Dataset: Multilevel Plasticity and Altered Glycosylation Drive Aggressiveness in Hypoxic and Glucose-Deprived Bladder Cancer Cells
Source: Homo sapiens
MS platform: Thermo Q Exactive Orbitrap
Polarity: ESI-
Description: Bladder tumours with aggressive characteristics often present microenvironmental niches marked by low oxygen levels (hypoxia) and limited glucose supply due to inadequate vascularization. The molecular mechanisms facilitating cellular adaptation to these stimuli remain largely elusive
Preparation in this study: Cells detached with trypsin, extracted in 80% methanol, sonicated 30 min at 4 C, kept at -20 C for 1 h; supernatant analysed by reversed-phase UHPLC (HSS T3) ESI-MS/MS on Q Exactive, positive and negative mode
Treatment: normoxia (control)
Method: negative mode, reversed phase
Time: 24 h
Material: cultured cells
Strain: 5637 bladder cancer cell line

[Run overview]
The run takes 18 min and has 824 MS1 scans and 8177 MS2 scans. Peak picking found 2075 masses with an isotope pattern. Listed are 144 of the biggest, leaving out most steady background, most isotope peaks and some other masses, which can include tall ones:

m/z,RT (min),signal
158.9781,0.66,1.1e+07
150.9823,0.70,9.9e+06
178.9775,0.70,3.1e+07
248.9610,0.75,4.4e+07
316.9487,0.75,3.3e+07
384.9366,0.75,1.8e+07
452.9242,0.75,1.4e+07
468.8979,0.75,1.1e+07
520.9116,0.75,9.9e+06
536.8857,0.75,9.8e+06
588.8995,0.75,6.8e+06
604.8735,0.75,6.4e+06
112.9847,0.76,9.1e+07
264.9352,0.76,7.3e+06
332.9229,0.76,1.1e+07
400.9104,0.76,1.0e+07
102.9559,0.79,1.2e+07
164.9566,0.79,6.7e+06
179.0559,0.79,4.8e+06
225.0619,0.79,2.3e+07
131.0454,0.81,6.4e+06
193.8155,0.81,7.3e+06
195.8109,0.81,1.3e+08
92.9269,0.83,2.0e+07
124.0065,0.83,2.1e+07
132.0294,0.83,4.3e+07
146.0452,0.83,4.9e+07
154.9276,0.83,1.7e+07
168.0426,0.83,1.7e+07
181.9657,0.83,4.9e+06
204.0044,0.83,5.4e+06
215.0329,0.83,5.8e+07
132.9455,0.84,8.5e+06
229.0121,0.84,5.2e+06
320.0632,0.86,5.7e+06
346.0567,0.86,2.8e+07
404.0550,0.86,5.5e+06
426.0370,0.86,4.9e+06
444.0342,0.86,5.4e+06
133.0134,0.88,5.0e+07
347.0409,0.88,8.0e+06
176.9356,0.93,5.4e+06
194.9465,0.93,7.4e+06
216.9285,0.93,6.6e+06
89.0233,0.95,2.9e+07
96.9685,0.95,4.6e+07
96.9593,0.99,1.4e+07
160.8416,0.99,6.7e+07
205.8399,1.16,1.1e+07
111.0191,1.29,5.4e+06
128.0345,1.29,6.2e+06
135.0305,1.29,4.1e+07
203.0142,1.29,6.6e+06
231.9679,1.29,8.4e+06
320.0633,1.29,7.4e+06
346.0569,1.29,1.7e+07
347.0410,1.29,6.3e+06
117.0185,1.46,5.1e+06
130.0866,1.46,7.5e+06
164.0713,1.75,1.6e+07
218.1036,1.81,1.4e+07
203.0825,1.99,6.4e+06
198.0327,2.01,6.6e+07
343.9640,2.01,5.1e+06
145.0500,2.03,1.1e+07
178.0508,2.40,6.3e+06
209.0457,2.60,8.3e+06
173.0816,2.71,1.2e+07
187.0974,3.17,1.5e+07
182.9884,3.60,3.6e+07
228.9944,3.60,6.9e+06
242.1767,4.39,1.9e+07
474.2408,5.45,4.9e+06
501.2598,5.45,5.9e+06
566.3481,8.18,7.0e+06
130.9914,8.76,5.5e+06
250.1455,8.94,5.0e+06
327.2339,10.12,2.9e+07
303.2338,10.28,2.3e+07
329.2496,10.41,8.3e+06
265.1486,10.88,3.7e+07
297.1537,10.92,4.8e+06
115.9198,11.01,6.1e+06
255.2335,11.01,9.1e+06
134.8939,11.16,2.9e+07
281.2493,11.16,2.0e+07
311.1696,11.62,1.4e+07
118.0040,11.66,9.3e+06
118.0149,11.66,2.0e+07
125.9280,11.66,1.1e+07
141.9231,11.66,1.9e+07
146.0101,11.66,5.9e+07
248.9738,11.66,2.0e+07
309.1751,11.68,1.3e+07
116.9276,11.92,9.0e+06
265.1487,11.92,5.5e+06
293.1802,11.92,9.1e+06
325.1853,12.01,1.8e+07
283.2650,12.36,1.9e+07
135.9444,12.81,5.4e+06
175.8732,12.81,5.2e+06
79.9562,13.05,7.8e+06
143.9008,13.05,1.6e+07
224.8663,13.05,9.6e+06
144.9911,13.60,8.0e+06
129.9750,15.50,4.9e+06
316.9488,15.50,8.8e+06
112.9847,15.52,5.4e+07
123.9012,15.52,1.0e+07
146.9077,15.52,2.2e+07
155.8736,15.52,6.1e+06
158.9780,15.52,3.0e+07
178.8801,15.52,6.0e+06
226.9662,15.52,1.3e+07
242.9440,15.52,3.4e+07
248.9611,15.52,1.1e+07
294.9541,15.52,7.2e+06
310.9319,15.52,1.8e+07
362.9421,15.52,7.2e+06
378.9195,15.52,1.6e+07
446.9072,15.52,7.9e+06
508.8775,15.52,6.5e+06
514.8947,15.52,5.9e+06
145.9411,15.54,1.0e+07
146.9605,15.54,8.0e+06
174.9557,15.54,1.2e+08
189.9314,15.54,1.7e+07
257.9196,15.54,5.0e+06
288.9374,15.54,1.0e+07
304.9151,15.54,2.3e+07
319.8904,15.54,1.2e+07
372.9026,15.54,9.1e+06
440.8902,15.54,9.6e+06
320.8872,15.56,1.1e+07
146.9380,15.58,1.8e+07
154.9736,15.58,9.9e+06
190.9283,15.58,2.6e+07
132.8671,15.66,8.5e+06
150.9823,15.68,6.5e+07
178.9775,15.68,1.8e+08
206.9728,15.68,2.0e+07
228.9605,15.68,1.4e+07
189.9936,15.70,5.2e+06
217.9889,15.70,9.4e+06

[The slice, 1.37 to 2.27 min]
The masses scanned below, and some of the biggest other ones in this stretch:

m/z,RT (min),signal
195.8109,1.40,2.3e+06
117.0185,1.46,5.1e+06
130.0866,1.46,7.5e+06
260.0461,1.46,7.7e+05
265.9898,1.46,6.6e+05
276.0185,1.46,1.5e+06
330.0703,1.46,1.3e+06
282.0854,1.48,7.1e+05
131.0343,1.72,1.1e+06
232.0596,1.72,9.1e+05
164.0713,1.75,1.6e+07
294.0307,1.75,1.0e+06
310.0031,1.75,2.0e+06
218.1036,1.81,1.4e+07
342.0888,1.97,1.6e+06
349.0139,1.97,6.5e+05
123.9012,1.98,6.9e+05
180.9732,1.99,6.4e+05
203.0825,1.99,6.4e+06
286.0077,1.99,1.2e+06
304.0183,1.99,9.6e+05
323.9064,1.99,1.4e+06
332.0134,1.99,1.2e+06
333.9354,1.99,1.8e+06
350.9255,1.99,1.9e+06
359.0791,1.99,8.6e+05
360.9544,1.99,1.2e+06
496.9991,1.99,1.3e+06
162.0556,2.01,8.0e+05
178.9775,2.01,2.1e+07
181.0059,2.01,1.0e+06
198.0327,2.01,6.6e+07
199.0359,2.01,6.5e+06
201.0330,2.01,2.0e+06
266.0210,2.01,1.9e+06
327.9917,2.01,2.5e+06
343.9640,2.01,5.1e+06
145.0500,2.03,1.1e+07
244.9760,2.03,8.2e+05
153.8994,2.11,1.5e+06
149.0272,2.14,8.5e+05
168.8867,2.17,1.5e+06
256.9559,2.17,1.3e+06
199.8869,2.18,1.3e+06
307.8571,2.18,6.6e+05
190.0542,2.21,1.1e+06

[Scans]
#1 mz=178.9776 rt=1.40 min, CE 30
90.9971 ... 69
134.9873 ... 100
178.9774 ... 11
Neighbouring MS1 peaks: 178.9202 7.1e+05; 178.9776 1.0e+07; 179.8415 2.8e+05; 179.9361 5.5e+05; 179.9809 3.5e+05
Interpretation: Likely inorganic or metal-containing ion. This scan alone may not settle the call.

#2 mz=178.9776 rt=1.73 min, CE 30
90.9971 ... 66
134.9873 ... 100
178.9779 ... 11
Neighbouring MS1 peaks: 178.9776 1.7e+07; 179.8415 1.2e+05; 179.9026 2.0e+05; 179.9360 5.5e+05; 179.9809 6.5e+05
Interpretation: Likely inorganic or metal-containing ion. This scan alone may not settle the call.

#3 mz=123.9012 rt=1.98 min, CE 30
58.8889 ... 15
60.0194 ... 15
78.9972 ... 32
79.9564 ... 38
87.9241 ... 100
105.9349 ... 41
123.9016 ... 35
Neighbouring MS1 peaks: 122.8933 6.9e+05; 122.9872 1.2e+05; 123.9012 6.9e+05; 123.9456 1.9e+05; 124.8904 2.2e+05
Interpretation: Likely inorganic or metal-containing ion. This scan alone may not settle the call.

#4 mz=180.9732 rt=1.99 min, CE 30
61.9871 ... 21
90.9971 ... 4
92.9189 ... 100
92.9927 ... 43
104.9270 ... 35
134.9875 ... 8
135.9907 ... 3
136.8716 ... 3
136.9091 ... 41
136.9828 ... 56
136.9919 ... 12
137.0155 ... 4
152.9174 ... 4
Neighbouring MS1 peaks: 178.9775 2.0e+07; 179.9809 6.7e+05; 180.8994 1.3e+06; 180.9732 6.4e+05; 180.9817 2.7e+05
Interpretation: Likely inorganic or metal-containing ion. The spectrum may be mixed.

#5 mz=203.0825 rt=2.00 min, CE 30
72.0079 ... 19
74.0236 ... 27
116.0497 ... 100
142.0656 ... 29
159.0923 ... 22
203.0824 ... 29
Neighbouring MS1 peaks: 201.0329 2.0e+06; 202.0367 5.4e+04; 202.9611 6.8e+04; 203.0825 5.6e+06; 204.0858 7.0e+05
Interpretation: Putatively Tryptophan (C11H12N2O2, [M-H]-): NC(Cc1c[nH]c2ccccc12)C(=O)O A positional isomer or stereoisomer could give the same spectrum.

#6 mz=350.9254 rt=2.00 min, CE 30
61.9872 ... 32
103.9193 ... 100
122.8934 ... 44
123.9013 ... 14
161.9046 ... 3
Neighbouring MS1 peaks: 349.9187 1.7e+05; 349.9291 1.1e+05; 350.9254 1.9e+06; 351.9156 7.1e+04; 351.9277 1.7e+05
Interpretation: Likely inorganic or metal-containing ion.

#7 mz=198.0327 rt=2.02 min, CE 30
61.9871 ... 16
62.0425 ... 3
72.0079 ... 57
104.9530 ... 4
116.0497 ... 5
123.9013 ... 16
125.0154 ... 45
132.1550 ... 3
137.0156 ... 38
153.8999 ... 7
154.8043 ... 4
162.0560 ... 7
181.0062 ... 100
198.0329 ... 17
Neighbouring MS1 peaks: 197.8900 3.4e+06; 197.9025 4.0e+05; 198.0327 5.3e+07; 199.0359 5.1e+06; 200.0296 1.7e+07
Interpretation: The ion is C9H9ClNO2-.

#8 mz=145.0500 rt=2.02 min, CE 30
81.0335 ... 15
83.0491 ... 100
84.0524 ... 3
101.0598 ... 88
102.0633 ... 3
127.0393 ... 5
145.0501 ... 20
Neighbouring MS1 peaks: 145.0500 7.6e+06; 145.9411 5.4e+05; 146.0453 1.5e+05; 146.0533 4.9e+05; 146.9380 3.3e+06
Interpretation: The ion is C6H9O4-.

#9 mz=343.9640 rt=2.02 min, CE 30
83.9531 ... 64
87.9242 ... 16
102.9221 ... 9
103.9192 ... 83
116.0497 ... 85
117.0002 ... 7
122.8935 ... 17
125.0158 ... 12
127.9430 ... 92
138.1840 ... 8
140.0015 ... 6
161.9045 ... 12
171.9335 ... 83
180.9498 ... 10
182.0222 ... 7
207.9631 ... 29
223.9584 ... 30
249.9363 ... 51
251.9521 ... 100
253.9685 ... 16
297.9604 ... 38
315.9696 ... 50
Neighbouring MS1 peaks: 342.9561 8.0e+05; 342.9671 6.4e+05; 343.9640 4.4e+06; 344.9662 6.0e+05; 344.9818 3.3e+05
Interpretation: Likely inorganic or metal-containing ion.

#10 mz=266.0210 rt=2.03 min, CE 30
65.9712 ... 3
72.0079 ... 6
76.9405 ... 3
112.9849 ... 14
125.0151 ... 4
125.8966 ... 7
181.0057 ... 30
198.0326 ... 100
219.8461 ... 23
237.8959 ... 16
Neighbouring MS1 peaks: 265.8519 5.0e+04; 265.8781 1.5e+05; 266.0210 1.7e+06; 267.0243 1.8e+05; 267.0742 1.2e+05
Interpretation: The ion is C10H10ClNNaO4-. This ion alone may not settle the call.

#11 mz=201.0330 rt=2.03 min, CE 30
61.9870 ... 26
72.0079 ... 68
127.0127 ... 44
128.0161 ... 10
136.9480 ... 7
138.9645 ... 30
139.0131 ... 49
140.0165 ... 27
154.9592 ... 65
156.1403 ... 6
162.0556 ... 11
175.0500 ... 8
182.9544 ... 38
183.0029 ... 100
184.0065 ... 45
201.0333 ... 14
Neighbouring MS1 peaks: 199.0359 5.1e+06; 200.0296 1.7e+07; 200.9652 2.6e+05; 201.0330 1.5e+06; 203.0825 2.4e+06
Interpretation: Formula: undetermined. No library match.

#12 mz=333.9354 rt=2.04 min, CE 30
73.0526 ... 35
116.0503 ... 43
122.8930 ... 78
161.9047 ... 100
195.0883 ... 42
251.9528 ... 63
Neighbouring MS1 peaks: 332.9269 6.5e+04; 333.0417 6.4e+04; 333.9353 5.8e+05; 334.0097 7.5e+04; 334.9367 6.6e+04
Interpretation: Likely inorganic or metal-containing ion. This scan alone may not settle the call.

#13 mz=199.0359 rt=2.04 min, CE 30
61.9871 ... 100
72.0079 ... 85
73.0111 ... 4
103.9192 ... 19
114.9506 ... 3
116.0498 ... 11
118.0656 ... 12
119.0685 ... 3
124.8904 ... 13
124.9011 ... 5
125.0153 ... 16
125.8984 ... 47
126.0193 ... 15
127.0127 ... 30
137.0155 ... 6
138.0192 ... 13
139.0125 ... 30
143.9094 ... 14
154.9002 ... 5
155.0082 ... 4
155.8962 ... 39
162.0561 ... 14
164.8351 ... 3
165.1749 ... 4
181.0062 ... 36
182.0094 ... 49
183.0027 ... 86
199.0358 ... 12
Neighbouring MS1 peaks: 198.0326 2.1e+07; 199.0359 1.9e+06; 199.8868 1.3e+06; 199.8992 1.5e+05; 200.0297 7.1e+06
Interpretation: Precursor loses C2H4O2 to 139.0125. Tentative composition C7H7N2O5-.

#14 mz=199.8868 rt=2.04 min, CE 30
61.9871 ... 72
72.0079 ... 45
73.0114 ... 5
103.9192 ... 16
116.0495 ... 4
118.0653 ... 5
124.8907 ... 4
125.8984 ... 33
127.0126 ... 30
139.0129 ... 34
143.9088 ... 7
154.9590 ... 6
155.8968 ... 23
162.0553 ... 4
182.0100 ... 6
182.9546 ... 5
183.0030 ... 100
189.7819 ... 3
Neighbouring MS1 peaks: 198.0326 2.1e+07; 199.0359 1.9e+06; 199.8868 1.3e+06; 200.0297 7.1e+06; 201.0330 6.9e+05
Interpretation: Likely inorganic or metal-containing ion. This scan alone may not settle the call. The spectrum may be mixed.

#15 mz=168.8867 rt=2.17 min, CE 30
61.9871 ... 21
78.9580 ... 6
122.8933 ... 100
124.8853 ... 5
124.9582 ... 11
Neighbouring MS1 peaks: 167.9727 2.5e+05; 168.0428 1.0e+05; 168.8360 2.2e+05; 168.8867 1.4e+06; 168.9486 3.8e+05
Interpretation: Likely inorganic or metal-containing ion.

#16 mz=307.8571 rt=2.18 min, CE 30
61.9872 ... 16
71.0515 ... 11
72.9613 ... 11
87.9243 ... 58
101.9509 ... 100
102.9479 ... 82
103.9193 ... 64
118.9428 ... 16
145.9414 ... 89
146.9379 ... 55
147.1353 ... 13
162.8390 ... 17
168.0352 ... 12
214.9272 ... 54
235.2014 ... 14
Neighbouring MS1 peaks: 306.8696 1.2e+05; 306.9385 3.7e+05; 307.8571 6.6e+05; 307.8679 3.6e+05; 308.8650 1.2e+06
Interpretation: Likely inorganic or metal-containing ion.

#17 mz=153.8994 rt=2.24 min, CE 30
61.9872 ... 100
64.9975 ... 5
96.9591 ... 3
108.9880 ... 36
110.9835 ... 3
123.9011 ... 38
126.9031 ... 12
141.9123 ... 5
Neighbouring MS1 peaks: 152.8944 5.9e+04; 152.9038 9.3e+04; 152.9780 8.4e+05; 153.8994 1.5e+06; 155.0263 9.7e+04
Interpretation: Likely inorganic or metal-containing ion.

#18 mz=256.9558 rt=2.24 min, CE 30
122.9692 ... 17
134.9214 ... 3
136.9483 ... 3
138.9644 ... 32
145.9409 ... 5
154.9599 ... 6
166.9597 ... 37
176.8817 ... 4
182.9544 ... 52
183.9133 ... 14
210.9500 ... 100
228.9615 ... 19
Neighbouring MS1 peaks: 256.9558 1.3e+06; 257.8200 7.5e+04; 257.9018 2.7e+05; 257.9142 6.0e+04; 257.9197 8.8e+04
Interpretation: Likely inorganic or metal-containing ion.

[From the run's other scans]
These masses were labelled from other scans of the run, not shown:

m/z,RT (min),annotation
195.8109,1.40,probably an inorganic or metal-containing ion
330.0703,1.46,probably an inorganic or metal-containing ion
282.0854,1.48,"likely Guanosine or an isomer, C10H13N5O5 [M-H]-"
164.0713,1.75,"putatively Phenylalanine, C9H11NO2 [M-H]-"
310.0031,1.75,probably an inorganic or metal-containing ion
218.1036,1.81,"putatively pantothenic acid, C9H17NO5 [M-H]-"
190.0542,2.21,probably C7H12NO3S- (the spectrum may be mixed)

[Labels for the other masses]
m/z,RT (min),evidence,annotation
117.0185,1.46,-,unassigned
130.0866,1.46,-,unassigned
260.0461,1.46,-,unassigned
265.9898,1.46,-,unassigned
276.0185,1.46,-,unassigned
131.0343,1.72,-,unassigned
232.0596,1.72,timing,probably [M-H+HCOONa]- of the molecule that gives 164.0713 (putatively Phenylalanine)
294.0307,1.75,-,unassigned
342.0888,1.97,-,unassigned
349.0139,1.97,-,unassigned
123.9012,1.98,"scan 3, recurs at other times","probably an inorganic or metal-containing ion (perhaps background, or a peak's tail)"
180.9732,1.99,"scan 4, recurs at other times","probably an inorganic or metal-containing ion (perhaps background, or a peak's tail)"
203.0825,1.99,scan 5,"putatively Tryptophan, C11H12N2O2 [M-H]-"
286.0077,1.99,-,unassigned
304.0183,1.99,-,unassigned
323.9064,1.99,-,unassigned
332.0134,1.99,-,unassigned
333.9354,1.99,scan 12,probably an inorganic or metal-containing ion
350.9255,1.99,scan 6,probably an inorganic or metal-containing ion
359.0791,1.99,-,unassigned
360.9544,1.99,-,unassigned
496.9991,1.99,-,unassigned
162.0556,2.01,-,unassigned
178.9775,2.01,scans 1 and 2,probably an inorganic or metal-containing ion
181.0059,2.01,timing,probably an in-source fragment of the molecule that gives 266.0210 (C10H10ClNNaO4-)
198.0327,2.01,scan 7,C9H9ClNO2-
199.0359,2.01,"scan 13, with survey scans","probably an isotope peak of 198.0327, and not the ion that its scan alone suggests"
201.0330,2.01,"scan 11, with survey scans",probably an isotope peak of 198.0327
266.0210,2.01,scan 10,probably C10H10ClNNaO4-
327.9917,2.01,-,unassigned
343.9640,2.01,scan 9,probably an inorganic or metal-containing ion
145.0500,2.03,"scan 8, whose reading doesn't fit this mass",unassigned
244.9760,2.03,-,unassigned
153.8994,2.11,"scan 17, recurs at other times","probably an inorganic or metal-containing ion (perhaps background, or a peak's tail)"
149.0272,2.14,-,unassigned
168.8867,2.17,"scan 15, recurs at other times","probably an inorganic or metal-containing ion (perhaps background, or a peak's tail)"
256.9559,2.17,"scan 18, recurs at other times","probably an inorganic or metal-containing ion (perhaps background, or a peak's tail)"
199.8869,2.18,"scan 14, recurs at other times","probably an inorganic or metal-containing ion (perhaps background, or a peak's tail)"
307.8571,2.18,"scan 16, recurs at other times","probably an inorganic or metal-containing ion (perhaps background, or a peak's tail)"

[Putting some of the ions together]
- At 1.75 min, 2 masses probably come from one molecule, putatively Phenylalanine (C9H11NO2): 164.0713 [M-H]- and 232.0596 [M-H+HCOONa]-.